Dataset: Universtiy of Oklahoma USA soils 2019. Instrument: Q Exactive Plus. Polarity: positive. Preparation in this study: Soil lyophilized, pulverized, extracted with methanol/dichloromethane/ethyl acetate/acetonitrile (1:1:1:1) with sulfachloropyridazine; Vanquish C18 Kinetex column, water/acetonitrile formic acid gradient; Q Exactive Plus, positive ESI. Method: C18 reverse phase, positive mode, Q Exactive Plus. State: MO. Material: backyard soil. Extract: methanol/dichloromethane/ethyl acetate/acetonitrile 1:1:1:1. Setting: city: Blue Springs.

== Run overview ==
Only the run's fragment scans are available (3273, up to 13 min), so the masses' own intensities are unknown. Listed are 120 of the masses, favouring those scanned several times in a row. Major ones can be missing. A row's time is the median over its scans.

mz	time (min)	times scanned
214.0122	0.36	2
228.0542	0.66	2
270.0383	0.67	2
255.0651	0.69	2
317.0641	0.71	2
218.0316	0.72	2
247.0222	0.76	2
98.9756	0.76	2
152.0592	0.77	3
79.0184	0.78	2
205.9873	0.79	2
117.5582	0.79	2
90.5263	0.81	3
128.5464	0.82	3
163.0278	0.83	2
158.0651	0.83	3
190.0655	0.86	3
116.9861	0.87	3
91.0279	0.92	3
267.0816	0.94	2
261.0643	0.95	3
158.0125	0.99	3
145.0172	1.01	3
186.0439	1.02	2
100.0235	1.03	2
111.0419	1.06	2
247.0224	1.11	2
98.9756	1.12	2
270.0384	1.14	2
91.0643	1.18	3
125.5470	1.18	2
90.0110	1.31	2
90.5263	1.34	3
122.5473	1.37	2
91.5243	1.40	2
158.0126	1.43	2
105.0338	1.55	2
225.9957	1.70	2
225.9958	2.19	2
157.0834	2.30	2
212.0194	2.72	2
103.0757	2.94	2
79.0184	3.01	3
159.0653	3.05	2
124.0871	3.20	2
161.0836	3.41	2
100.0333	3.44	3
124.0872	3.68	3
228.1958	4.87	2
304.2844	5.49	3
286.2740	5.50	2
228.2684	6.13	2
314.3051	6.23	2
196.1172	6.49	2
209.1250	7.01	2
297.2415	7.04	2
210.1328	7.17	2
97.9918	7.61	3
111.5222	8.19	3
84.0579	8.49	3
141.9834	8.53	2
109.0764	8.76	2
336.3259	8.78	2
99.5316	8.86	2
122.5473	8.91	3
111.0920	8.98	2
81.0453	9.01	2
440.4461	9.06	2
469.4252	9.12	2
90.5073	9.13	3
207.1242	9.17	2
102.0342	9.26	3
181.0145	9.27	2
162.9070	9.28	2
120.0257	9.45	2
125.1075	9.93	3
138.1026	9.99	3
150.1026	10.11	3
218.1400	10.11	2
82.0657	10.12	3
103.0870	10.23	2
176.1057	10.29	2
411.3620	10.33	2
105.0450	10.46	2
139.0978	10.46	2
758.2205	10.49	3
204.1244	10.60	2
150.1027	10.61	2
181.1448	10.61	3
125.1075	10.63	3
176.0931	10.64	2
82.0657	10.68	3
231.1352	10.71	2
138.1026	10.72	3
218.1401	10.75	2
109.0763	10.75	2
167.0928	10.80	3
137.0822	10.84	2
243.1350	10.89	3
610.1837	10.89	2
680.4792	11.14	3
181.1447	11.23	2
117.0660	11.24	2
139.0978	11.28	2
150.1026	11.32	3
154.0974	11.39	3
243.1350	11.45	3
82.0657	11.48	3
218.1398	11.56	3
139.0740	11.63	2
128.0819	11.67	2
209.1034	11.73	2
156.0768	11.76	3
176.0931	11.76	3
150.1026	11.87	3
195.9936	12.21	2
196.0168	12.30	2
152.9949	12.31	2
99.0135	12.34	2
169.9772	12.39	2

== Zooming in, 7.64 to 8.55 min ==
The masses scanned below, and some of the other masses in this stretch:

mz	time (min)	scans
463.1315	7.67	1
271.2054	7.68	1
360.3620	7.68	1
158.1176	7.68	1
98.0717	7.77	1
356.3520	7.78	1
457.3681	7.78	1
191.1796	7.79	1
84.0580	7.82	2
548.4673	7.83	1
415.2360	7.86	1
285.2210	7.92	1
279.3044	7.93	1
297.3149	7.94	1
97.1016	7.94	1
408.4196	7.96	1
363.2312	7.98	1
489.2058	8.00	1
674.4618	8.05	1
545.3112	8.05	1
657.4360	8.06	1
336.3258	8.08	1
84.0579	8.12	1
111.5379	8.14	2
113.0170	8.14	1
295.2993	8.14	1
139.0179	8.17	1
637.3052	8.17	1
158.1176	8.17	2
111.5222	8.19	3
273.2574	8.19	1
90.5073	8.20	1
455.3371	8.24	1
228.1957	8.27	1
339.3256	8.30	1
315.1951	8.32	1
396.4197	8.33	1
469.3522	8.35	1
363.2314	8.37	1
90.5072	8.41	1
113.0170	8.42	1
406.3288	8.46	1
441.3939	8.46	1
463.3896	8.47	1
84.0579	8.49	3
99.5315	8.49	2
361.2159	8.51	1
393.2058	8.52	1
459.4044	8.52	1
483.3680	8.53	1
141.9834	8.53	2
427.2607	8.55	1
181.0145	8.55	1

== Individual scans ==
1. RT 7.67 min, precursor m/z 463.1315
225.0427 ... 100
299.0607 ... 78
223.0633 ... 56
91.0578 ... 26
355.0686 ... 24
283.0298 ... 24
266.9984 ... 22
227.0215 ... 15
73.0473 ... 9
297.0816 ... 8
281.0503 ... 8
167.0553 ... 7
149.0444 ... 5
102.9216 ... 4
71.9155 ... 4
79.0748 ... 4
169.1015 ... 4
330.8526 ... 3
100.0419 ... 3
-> Likely siloxane background ion.

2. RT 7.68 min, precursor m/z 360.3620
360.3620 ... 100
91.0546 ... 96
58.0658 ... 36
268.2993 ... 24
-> Composition C25H46N+; not identified further. Likely class: Benzene and substituted derivatives.
Annotated peaks:
58.0658 = C3H8N+
91.0546 = C7H7+
268.2993 = C18H38N+
360.3620 = C25H46N+ precursor

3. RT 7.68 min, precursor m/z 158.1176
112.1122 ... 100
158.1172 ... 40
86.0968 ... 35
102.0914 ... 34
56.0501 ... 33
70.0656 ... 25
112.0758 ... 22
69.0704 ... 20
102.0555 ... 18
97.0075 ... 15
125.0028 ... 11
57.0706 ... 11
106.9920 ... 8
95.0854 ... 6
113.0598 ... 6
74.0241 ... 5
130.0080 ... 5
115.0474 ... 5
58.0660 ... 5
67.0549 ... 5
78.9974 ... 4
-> C8H16NO2+; most likely C8H15NO2 as [M+H]+. No structure assigned.
Annotated peaks:
56.0501 = C3H6N+
57.0706 = C4H9+
58.0660 = C3H8N+
67.0549 = C5H7+
69.0704 = C5H9+
70.0656 = C4H8N+
74.0241 = C2H4NO2+
86.0968 = C5H12N+
95.0854 = C7H11+
102.0555 = C4H8NO2+
102.0914 = C5H12NO+
112.0758 = C6H10NO+
112.1122 = C7H14N+
113.0598 = C6H9O2+
158.1172 = C8H16NO2+ precursor

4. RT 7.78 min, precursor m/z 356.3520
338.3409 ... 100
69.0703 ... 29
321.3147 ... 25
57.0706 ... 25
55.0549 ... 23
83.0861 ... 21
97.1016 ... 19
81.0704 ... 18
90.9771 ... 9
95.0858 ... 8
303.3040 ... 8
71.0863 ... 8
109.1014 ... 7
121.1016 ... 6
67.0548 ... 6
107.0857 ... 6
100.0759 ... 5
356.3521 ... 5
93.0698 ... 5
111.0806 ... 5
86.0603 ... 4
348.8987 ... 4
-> Composition C22H46NO2+; not identified further.
Annotated peaks:
55.0549 = C4H7+
57.0706 = C4H9+
67.0548 = C5H7+
69.0703 = C5H9+
71.0863 = C5H11+
81.0704 = C6H9+
83.0861 = C6H11+
86.0603 = C4H8NO+
93.0698 = C7H9+
95.0858 = C7H11+
97.1016 = C7H13+
100.0759 = C5H10NO+
107.0857 = C8H11+
109.1014 = C8H13+
111.0806 = C7H11O+
121.1016 = C9H13+
303.3040 = C22H39+
321.3147 = C22H41O+
338.3409 = C22H44NO+
356.3521 = C22H46NO2+ precursor

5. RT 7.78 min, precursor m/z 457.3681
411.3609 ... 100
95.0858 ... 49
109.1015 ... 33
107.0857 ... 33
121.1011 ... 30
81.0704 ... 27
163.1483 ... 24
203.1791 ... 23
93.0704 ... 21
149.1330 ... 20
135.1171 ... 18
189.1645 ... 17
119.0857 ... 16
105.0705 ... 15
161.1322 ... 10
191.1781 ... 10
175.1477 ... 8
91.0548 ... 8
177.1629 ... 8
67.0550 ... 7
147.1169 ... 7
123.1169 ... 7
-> C30H49O3+; most likely C30H48O3 as [M+H]+. No structure assigned.
Annotated peaks:
67.0550 = C5H7+
81.0704 = C6H9+
91.0548 = C7H7+
93.0704 = C7H9+
95.0858 = C7H11+
105.0705 = C8H9+
107.0857 = C8H11+
109.1015 = C8H13+
119.0857 = C9H11+
121.1011 = C9H13+
123.1169 = C9H15+
135.1171 = C10H15+
147.1169 = C11H15+
149.1330 = C11H17+
161.1322 = C12H17+
163.1483 = C12H19+
175.1477 = C13H19+
189.1645 = C14H21+
203.1791 = C15H23+
411.3609 = C29H47O+

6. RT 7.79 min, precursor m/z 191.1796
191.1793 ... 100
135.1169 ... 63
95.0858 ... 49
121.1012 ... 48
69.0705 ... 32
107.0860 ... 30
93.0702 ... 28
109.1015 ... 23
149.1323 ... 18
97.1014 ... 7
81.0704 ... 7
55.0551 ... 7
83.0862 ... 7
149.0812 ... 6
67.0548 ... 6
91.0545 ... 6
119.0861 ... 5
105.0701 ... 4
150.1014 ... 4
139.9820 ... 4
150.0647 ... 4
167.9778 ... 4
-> Composition C14H23+; not identified further.
Annotated peaks:
55.0551 = C4H7+
67.0548 = C5H7+
69.0705 = C5H9+
81.0704 = C6H9+
83.0862 = C6H11+
91.0545 = C7H7+
93.0702 = C7H9+
95.0858 = C7H11+
97.1014 = C7H13+
105.0701 = C8H9+
107.0860 = C8H11+
109.1015 = C8H13+
119.0861 = C9H11+
121.1012 = C9H13+
135.1169 = C10H15+
149.1323 = C11H17+
191.1793 = C14H23+ precursor

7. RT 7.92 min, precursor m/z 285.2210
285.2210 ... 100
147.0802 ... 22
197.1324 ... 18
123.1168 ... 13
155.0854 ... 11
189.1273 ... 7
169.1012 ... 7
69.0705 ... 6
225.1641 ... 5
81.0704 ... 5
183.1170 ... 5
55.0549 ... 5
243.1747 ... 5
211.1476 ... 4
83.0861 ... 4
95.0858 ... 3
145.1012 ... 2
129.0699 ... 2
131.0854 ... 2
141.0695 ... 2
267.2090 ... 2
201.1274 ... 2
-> C20H29O+; most likely C20H28O as [M+H]+. No structure assigned.
Annotated peaks:
55.0549 = C4H7+
69.0705 = C5H9+
81.0704 = C6H9+
83.0861 = C6H11+
95.0858 = C7H11+
123.1168 = C9H15+
129.0699 = C10H9+
131.0854 = C10H11+
141.0695 = C11H9+
145.1012 = C11H13+
147.0802 = C10H11O+
155.0854 = C12H11+
169.1012 = C13H13+
183.1170 = C14H15+
189.1273 = C13H17O+
197.1324 = C15H17+
201.1274 = C14H17O+
211.1476 = C16H19+
225.1641 = C17H21+
243.1747 = C17H23O+
285.2210 = C20H29O+ precursor
Chance of each structure for C20H28O [M+H]+:
7-Dehydroabietanone, CC(C)c1ccc2c(c1)C(=O)CC1C(C)(C)CCCC21C: 0.49
other: 0.51

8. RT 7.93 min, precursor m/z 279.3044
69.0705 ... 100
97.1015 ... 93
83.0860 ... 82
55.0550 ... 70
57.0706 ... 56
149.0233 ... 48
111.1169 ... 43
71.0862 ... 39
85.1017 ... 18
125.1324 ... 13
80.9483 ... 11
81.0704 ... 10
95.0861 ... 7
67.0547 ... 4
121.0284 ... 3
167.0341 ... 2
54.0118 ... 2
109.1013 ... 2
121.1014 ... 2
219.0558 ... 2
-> Composition C20H39+; not identified further.
Annotated peaks:
55.0550 = C4H7+
57.0706 = C4H9+
67.0547 = C5H7+
69.0705 = C5H9+
71.0862 = C5H11+
81.0704 = C6H9+
83.0860 = C6H11+
85.1017 = C6H13+
95.0861 = C7H11+
97.1015 = C7H13+
111.1169 = C8H15+
125.1324 = C9H17+

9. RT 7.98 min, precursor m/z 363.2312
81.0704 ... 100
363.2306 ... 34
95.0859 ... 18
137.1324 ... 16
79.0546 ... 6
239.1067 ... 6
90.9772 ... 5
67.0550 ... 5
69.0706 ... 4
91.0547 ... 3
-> C25H31O2+; most likely C25H30O2 as [M+H]+. No structure assigned.
Annotated peaks:
67.0550 = C5H7+
79.0546 = C6H7+
81.0704 = C6H9+
95.0859 = C7H11+
137.1324 = C10H17+
239.1067 = C16H15O2+
363.2306 = C25H31O2+ precursor

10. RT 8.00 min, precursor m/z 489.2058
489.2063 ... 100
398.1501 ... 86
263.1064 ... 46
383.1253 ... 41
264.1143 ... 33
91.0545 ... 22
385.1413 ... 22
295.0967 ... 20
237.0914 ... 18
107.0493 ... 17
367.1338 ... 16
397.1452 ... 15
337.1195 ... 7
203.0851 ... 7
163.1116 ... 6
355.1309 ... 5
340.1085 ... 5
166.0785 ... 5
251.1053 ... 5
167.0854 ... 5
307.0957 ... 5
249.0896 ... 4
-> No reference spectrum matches. Ranked ion formulas (unconfirmed): C25H33N2O6S+, score 0.21. Small ions: 91.0545 C7H7+. Commonly read as 91.0545 (benzyl or tropylium), though other structures fit.

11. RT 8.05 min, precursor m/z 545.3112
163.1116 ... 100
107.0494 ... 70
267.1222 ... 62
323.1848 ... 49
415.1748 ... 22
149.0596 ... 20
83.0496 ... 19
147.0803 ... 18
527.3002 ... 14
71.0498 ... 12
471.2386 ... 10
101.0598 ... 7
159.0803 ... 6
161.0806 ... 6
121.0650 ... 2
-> Composition C31H45O8+; not identified further. Likely class: Benzene and substituted derivatives.
Annotated peaks:
71.0498 = C4H7O+
83.0496 = C5H7O+
101.0598 = C5H9O2+
107.0494 = C7H7O+
147.0803 = C10H11O+
149.0596 = C9H9O2+
159.0803 = C11H11O+
161.0806 = C7H13O4+
163.1116 = C11H15O+
267.1222 = C14H19O5+
323.1848 = C18H27O5+
415.1748 = C23H27O7+
471.2386 = C27H35O7+
527.3002 = C31H43O7+

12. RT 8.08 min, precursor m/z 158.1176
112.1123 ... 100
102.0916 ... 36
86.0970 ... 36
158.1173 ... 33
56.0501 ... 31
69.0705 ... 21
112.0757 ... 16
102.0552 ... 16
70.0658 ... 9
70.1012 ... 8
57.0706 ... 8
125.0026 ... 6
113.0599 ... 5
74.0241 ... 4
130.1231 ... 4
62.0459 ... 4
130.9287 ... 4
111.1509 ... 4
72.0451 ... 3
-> C8H16NO2+; most likely C8H15NO2 as [M+H]+. No structure assigned.
Annotated peaks:
56.0501 = C3H6N+
57.0706 = C4H9+
69.0705 = C5H9+
70.0658 = C4H8N+
74.0241 = C2H4NO2+
86.0970 = C5H12N+
102.0552 = C4H8NO2+
102.0916 = C5H12NO+
112.0757 = C6H10NO+
112.1123 = C7H14N+
113.0599 = C6H9O2+
158.1173 = C8H16NO2+ precursor
Chance of each structure for C8H15NO2 [M+H]+:
2-(ethenylamino)-4-methylpentanoic acid, C=CNC(CC(C)C)C(=O)O: 0.12
2-methyl-4-(2-methylpropyl)-1,3-oxazolidin-5-one, CC(C)CC1NC(C)OC1=O: 0.04
other: 0.84

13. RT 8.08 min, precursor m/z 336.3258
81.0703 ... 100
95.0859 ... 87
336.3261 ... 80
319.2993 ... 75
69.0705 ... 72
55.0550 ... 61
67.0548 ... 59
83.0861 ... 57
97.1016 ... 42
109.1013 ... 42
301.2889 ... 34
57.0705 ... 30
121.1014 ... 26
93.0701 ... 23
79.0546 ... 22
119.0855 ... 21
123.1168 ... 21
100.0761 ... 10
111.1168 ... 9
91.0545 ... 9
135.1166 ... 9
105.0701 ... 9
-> Composition C22H42NO+; not identified further.
Annotated peaks:
55.0550 = C4H7+
57.0705 = C4H9+
67.0548 = C5H7+
69.0705 = C5H9+
79.0546 = C6H7+
81.0703 = C6H9+
83.0861 = C6H11+
91.0545 = C7H7+
93.0701 = C7H9+
95.0859 = C7H11+
97.1016 = C7H13+
100.0761 = C5H10NO+
105.0701 = C8H9+
109.1013 = C8H13+
111.1168 = C8H15+
119.0855 = C9H11+
121.1014 = C9H13+
123.1168 = C9H15+
135.1166 = C10H15+
301.2889 = C22H37+
319.2993 = C22H39O+
336.3261 = C22H42NO+ precursor

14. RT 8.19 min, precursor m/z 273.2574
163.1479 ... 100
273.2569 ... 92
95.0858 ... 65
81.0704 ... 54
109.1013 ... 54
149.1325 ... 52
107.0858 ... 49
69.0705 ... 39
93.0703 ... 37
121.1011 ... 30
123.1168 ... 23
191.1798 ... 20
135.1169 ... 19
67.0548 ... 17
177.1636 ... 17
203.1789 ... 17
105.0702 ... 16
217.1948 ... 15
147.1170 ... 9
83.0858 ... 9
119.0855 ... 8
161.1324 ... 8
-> Composition C20H33+; not identified further.
Annotated peaks:
67.0548 = C5H7+
69.0705 = C5H9+
81.0704 = C6H9+
83.0858 = C6H11+
93.0703 = C7H9+
95.0858 = C7H11+
105.0702 = C8H9+
107.0858 = C8H11+
109.1013 = C8H13+
119.0855 = C9H11+
121.1011 = C9H13+
123.1168 = C9H15+
135.1169 = C10H15+
147.1170 = C11H15+
149.1325 = C11H17+
161.1324 = C12H17+
163.1479 = C12H19+
177.1636 = C13H21+
191.1798 = C14H23+
203.1789 = C15H23+
217.1948 = C16H25+
273.2569 = C20H33+ precursor

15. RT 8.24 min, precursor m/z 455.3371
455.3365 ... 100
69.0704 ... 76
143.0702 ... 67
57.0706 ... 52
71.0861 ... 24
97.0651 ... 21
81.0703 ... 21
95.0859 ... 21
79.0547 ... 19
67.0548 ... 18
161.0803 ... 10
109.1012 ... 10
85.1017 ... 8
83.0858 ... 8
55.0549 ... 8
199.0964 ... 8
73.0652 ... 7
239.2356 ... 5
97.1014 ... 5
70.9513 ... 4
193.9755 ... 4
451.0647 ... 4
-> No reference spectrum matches. Ranked ion formulas (unconfirmed): C26H47O6+, score 0.86. The first would be C26H46O6 as [M+H]+. Assuming C26H47O6+: assigned ions: 199.0964 C10H15O4+, 161.0803 C7H13O4+, 143.0702 C7H11O3+, 109.1012 C8H13+, 97.1014 C7H13+, 97.0651 C6H9O+, 95.0859 C7H11+, 85.1017 C6H13+, 83.0858 C6H11+, 81.0703 C6H9+, 79.0547 C6H7+, 73.0652 C4H9O+, 71.0861 C5H11+, 69.0704 C5H9+, 67.0548 C5H7+, 57.0706 C4H9+, 55.0549 C4H7+.

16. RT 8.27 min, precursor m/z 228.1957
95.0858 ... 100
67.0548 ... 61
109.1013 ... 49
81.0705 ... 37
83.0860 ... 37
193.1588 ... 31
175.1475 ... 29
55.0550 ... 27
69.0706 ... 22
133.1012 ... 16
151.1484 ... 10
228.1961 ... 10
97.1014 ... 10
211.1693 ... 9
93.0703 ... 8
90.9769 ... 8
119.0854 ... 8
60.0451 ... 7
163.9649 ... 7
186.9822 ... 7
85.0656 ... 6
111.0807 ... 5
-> Composition C13H26NO2+; not identified further.
Annotated peaks:
55.0550 = C4H7+
60.0451 = C2H6NO+
67.0548 = C5H7+
69.0706 = C5H9+
81.0705 = C6H9+
83.0860 = C6H11+
85.0656 = C5H9O+
93.0703 = C7H9+
95.0858 = C7H11+
97.1014 = C7H13+
109.1013 = C8H13+
111.0807 = C7H11O+
119.0854 = C9H11+
133.1012 = C10H13+
151.1484 = C11H19+
175.1475 = C13H19+
193.1588 = C13H21O+
211.1693 = C13H23O2+
228.1961 = C13H26NO2+ precursor

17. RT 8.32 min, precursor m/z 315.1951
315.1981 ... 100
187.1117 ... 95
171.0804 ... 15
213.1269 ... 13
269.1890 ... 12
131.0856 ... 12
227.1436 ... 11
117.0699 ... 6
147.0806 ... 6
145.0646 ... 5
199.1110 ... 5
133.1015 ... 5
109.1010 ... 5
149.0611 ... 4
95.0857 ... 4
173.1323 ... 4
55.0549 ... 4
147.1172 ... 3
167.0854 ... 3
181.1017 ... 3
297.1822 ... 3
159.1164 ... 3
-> Tentative: 1,4a-dimethyl-9-oxo-7-propan-2-yl-3,4,10,10a-tetrahydro-2H-phenanthrene-1-carboxylic acid (C20H26O3, [M+H]+), CC(C)c1ccc2c(c1)C(=O)CC1C(C)(C(=O)O)CCCC21C, or a close isomer. Class: Prenol lipids.
Annotated peaks:
109.1010 = C8H13+
117.0699 = C9H9+
131.0856 = C10H11+
133.1015 = C10H13+
145.0646 = C10H9O+
147.0806 = C10H11O+
147.1172 = C11H15+
159.1164 = C12H15+
171.0804 = C12H11O+
173.1323 = C13H17+
181.1017 = C14H13+
187.1117 = C13H15O+
213.1269 = C15H17O+
227.1436 = C16H19O+
269.1890 = C19H25O+
315.1981 = C20H27O3+ precursor

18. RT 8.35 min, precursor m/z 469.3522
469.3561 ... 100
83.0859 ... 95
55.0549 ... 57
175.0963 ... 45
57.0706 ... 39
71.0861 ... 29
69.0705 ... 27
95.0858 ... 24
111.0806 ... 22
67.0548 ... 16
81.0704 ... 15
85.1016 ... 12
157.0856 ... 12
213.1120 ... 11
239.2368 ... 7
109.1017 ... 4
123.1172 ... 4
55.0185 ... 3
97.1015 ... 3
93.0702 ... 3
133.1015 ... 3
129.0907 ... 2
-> Best ion formula, uncertain: C27H49O6+.
Annotated peaks:
55.0549 = C4H7+
57.0706 = C4H9+
67.0548 = C5H7+
69.0705 = C5H9+
71.0861 = C5H11+
81.0704 = C6H9+
83.0859 = C6H11+
85.1016 = C6H13+
95.0858 = C7H11+
109.1017 = C8H13+
111.0806 = C7H11O+
157.0856 = C8H13O3+
175.0963 = C8H15O4+
213.1120 = C11H17O4+
239.2368 = C16H31O+
469.3561 = C27H49O6+ precursor

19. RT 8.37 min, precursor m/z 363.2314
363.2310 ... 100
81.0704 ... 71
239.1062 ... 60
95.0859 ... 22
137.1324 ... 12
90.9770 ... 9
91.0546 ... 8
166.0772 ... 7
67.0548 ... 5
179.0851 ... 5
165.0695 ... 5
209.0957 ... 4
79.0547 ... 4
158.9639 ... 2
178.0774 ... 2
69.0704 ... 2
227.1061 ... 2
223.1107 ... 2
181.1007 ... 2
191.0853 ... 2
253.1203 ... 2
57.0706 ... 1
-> C25H31O2+; most likely C25H30O2 as [M+H]+. No structure assigned.
Annotated peaks:
67.0548 = C5H7+
79.0547 = C6H7+
81.0704 = C6H9+
91.0546 = C7H7+
95.0859 = C7H11+
137.1324 = C10H17+
165.0695 = C13H9+
179.0851 = C14H11+
209.0957 = C15H13O+
239.1062 = C16H15O2+
363.2310 = C25H31O2+ precursor

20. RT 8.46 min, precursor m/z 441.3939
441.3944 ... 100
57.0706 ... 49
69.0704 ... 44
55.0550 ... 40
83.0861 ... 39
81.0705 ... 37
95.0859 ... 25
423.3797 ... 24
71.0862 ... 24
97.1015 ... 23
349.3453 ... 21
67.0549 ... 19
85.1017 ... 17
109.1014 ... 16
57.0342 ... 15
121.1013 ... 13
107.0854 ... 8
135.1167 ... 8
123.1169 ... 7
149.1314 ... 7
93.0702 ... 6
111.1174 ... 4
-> Composition C27H53O4+; not identified further. Likely class: Glycerolipids.
Annotated peaks:
55.0550 = C4H7+
57.0342 = C3H5O+
57.0706 = C4H9+
67.0549 = C5H7+
69.0704 = C5H9+
71.0862 = C5H11+
81.0705 = C6H9+
83.0861 = C6H11+
85.1017 = C6H13+
93.0702 = C7H9+
95.0859 = C7H11+
97.1015 = C7H13+
107.0854 = C8H11+
109.1014 = C8H13+
111.1174 = C8H15+
121.1013 = C9H13+
123.1169 = C9H15+
135.1167 = C10H15+
349.3453 = C24H45O+
441.3944 = C27H53O4+ precursor

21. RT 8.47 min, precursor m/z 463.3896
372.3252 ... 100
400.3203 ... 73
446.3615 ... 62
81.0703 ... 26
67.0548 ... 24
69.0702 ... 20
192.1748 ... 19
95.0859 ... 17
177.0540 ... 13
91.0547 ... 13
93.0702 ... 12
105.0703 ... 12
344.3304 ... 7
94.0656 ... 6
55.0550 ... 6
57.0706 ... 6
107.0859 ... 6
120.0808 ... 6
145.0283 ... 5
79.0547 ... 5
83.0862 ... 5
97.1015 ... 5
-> Composition C28H51N2O3+; not identified further.
Annotated peaks:
55.0550 = C4H7+
57.0706 = C4H9+
67.0548 = C5H7+
69.0702 = C5H9+
79.0547 = C6H7+
81.0703 = C6H9+
83.0862 = C6H11+
91.0547 = C7H7+
93.0702 = C7H9+
94.0656 = C6H8N+
95.0859 = C7H11+
97.1015 = C7H13+
105.0703 = C8H9+
107.0859 = C8H11+
120.0808 = C8H10N+
145.0283 = C9H5O2+
177.0540 = C10H9O3+
192.1748 = C13H22N+
344.3304 = C24H42N+
372.3252 = C25H42NO+
400.3203 = C26H42NO2+
446.3615 = C28H48NO3+

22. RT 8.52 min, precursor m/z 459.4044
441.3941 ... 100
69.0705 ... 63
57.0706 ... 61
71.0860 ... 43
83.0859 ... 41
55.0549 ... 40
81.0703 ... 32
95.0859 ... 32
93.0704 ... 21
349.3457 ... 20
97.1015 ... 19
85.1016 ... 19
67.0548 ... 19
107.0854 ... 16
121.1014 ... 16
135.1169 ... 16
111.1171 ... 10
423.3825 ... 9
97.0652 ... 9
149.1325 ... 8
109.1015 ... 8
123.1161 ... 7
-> A weak lead: MG 24:0;O, C27H54O5, [M+H]+.
Annotated peaks:
55.0549 = C4H7+
57.0706 = C4H9+
67.0548 = C5H7+
69.0705 = C5H9+
71.0860 = C5H11+
81.0703 = C6H9+
83.0859 = C6H11+
85.1016 = C6H13+
93.0704 = C7H9+
95.0859 = C7H11+
97.0652 = C6H9O+
97.1015 = C7H13+
107.0854 = C8H11+
109.1015 = C8H13+
111.1171 = C8H15+
121.1014 = C9H13+
123.1161 = C9H15+
135.1169 = C10H15+
149.1325 = C11H17+
349.3457 = C24H45O+
423.3825 = C27H51O3+
441.3941 = C27H53O4+

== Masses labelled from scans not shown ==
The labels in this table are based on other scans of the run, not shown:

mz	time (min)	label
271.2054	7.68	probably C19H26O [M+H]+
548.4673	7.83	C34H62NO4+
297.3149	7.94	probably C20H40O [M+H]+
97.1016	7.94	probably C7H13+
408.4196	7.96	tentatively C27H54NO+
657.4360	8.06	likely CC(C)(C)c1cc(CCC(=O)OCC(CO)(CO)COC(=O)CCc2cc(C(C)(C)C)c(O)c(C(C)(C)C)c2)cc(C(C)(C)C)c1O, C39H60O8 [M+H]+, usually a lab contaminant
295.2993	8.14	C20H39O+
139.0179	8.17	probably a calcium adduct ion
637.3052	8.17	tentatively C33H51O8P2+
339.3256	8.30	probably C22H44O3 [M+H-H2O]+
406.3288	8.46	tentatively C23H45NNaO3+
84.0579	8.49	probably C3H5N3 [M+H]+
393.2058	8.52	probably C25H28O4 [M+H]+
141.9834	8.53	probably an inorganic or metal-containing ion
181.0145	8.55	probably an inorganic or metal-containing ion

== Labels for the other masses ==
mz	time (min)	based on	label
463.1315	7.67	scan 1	probably a siloxane background ion
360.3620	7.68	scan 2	C25H46N+
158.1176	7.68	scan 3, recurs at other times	probably C8H15NO2 [M+H]+ (perhaps background, or a peak's tail)
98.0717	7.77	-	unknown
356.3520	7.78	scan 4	C22H46NO2+
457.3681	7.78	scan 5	probably C30H48O3 [M+H]+
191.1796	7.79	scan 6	C14H23+
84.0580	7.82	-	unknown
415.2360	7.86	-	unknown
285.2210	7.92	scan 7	probably C20H28O [M+H]+
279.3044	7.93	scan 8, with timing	probably [M+H-H2O]+ of the molecule that gives 297.3149 (C20H40O)
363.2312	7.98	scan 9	probably C25H30O2 [M+H]+
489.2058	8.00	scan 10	unknown
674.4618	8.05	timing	probably [M+NH4]+ of the molecule that gives 657.4360 (C39H60O8), usually a lab contaminant
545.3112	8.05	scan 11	C31H45O8+
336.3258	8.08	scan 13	C22H42NO+
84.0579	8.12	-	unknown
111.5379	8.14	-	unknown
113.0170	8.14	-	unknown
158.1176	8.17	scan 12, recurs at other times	probably C8H15NO2 [M+H]+ (perhaps background, or a peak's tail)
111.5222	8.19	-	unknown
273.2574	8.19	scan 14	C20H33+
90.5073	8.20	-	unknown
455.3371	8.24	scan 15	unknown
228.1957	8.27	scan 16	C13H26NO2+
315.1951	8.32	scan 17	tentatively 1,4a-dimethyl-9-oxo-7-propan-2-yl-3,4,10,10a-tetrahydro-2H-phenanthrene-1-carboxylic acid or an isomer, C20H26O3 [M+H]+
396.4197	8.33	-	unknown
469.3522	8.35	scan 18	tentatively C27H49O6+
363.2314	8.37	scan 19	probably C25H30O2 [M+H]+
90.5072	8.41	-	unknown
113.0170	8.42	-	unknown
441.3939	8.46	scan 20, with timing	probably [M+H-H2O]+ of the molecule that gives 459.4044 (tentatively MG 24:0;O)
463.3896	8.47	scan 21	C28H51N2O3+
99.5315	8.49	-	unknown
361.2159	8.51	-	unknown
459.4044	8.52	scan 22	tentatively MG 24:0;O, C27H54O5 [M+H]+
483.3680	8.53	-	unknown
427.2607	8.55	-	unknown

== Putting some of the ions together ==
- At 7.94 min, 2 masses probably come from one molecule, C20H40O: 297.3149 [M+H]+ and 279.3044 [M+H-H2O]+.
- At 8.06 min, 2 masses probably come from one molecule, likely CC(C)(C)c1cc(CCC(=O)OCC(CO)(CO)COC(=O)CCc2cc(C(C)(C)C)c(O)c(C(C)(C)C)c2)cc(C(C)(C)C)c1O (C39H60O8), usually a lab contaminant: 657.4360 [M+H]+ and 674.4618 [M+NH4]+.
- At 8.52 min, 2 masses probably come from one molecule, tentatively MG 24:0;O (C27H54O5): 459.4044 [M+H]+ and 441.3939 [M+H-H2O]+.